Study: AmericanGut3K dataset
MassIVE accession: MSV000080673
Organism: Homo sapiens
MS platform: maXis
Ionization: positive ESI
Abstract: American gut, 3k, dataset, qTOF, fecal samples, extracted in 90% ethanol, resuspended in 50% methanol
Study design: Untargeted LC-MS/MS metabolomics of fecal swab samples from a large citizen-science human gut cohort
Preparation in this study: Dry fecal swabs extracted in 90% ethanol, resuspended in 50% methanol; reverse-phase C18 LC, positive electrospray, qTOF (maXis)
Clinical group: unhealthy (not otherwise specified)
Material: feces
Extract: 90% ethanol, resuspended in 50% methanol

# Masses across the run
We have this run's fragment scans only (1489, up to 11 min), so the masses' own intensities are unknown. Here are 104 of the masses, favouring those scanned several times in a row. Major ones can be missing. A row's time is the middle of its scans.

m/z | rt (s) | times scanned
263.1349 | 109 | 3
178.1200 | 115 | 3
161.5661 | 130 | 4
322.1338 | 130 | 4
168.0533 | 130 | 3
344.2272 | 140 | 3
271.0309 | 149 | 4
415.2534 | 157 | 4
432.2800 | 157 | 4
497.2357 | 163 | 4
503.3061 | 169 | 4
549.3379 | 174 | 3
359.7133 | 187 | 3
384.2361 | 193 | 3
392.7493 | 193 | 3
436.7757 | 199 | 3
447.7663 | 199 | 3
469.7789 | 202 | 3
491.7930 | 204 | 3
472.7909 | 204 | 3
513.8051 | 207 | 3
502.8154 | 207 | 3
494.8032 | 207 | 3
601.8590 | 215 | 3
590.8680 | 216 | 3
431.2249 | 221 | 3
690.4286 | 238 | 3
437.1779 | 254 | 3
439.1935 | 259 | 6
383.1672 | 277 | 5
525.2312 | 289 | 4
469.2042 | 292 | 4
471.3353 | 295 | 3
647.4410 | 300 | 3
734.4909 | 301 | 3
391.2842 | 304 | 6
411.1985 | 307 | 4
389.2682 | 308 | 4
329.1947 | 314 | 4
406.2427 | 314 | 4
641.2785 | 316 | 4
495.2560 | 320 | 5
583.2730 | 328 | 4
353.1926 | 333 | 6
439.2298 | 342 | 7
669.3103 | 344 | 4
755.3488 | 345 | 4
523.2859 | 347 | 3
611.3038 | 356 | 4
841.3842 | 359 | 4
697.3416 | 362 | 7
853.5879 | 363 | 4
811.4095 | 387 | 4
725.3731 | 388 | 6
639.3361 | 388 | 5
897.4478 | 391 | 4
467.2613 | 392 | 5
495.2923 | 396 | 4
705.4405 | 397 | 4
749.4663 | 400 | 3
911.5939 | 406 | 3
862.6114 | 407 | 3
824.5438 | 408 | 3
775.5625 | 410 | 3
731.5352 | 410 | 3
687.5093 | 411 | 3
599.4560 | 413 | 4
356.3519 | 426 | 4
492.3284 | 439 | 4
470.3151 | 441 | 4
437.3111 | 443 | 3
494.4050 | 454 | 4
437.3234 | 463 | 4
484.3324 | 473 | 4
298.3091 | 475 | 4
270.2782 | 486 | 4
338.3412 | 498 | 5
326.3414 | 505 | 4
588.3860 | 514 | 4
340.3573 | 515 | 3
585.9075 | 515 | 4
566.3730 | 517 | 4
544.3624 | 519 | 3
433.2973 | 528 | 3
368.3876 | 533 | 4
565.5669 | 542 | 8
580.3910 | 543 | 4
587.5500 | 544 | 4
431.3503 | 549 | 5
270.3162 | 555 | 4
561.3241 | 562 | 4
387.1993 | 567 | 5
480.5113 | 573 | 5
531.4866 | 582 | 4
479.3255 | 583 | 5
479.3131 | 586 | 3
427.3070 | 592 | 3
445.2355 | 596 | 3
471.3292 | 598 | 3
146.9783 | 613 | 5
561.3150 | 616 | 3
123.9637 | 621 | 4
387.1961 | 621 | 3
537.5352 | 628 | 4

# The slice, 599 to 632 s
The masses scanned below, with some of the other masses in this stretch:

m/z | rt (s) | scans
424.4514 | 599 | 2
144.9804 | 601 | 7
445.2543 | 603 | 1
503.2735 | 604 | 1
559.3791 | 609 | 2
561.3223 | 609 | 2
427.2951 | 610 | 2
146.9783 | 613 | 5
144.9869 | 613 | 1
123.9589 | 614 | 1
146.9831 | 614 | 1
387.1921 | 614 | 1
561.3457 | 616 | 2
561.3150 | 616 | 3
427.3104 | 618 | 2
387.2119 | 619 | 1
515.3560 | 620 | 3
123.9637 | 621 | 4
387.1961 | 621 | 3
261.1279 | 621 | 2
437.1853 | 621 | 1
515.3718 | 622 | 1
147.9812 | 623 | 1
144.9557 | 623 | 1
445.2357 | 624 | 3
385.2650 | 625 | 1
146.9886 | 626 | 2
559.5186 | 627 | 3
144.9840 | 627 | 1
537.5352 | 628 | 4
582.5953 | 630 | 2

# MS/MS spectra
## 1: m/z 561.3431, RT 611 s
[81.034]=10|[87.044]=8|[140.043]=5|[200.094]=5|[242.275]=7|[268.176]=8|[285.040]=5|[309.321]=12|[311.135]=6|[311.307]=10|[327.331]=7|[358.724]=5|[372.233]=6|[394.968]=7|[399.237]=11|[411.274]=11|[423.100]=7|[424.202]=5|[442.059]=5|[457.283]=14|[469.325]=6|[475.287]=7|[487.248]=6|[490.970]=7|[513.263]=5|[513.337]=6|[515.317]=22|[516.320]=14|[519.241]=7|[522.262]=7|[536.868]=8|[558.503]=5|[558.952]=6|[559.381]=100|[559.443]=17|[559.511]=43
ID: Losses from the precursor: CH3NO to 516.320. Small ions: 87.044 C4H7O2+, 81.034 C5H5O+.

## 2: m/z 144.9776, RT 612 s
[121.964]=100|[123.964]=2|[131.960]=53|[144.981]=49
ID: Likely inorganic or metal-containing ion. Confidence 0.80.

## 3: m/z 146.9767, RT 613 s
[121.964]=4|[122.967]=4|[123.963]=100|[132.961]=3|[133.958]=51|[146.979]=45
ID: Likely inorganic or metal-containing ion. Confidence 0.80.

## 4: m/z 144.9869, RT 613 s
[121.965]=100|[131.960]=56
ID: Likely inorganic or metal-containing ion. Confidence 0.80.

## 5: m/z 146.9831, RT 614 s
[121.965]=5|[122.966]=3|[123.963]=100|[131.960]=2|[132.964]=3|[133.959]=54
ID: Likely inorganic or metal-containing ion. Confidence 0.80.

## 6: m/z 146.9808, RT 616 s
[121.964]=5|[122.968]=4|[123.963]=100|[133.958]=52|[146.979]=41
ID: Likely inorganic or metal-containing ion. Confidence 0.80.

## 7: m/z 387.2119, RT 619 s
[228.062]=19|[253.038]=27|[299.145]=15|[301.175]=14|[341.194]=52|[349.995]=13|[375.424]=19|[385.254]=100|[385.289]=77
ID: Tentative composition C22H31N2O2S+. A better scan would help confirm this.

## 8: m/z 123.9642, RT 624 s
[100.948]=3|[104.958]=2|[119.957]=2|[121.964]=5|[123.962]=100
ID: Likely inorganic or metal-containing ion. Confidence 0.80.

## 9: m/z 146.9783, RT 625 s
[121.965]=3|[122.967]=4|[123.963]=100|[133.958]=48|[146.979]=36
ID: Likely inorganic or metal-containing ion. Confidence 0.80.

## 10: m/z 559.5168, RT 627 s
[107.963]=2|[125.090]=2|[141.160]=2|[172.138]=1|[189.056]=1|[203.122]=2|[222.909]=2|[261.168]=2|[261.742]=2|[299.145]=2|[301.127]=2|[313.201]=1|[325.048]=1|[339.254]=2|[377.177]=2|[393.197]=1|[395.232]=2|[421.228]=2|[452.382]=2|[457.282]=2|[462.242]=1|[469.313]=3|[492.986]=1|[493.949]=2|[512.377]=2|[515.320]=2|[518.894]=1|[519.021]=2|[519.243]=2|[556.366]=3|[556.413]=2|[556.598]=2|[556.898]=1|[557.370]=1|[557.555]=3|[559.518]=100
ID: Tentative composition C34H68N2NaO2+. This ion alone may not settle the call.

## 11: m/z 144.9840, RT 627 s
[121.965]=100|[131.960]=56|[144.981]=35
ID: Tentative composition C5H2N2NaS+. A better scan would help confirm this. Some main peaks are unassigned, so the spectrum may be mixed.

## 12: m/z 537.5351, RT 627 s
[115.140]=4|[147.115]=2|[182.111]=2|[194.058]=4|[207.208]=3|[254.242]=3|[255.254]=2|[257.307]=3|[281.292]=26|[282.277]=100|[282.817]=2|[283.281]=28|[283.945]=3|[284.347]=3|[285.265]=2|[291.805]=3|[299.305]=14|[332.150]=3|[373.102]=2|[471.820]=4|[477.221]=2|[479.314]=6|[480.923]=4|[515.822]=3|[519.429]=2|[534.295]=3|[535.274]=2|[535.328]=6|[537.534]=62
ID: Assigned product ions: 299.305 C18H39N2O+, 282.277 C18H36NO+. Tentatively N-[2-(hexadecanoylamino)ethyl]hexadecanamide, CCCCCCCCCCCCCCCC(=O)NCCNC(=O)CCCCCCCCCCCCCCC or a related isomer (C34H68N2O2, [M+H]+). Confidence 0.68. Likely class: Fatty Acyls.

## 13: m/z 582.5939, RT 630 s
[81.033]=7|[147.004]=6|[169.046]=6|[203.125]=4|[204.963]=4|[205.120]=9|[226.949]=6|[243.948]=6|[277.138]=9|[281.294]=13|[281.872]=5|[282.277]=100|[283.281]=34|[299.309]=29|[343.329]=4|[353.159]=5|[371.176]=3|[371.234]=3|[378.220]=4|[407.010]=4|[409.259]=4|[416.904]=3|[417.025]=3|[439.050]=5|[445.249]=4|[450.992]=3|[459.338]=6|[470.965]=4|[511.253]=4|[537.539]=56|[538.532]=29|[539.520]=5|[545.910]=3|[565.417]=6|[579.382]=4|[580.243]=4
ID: Tentative composition C36H76N3O2+. A better scan would help confirm this. Confidence 0.69.
Ranked candidates for C36H72N2O2 [M+NH4]+: N-[2-(hexadecanoylamino)ethyl]octadecanamide, CCCCCCCCCCCCCCCCCC(=O)NCCNC(=O)CCCCCCCCCCCCCCC 0.30; something else 0.70

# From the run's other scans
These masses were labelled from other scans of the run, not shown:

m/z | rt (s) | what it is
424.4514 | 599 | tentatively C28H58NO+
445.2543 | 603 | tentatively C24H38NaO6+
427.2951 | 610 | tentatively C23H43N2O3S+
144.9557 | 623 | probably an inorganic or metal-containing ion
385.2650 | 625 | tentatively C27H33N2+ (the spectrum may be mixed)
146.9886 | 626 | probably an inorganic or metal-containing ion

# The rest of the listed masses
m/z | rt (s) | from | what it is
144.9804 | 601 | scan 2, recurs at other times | probably an inorganic or metal-containing ion (perhaps background, or a peak's tail)
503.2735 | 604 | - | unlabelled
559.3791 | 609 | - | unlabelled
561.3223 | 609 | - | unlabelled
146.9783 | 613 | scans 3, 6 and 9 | probably an inorganic or metal-containing ion
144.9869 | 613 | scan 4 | probably an inorganic or metal-containing ion
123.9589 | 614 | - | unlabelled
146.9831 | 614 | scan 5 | probably an inorganic or metal-containing ion
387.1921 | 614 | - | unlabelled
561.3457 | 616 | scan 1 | unlabelled
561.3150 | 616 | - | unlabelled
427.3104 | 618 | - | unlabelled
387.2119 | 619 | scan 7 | tentatively C22H31N2O2S+
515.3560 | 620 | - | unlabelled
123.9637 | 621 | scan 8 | probably an inorganic or metal-containing ion
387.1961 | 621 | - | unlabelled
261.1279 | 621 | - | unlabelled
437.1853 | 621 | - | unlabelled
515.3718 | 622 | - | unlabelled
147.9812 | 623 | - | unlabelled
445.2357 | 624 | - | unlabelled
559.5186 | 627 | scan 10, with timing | probably [M+Na]+ of the molecule that gives 537.5352 (tentatively N-[2-(hexadecanoylamino)ethyl]hexadecanamide or an isomer), usually a lab contaminant
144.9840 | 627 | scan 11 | tentatively C5H2N2NaS+ (the spectrum may be mixed)
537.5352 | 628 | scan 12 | tentatively N-[2-(hexadecanoylamino)ethyl]hexadecanamide or an isomer, C34H68N2O2 [M+H]+, usually a lab contaminant
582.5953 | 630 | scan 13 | tentatively C36H76N3O2+

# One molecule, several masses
- At 628 s, 2 masses probably come from one molecule, tentatively N-[2-(hexadecanoylamino)ethyl]hexadecanamide or an isomer (C34H68N2O2), usually a lab contaminant: 537.5352 [M+H]+ and 559.5186 [M+Na]+.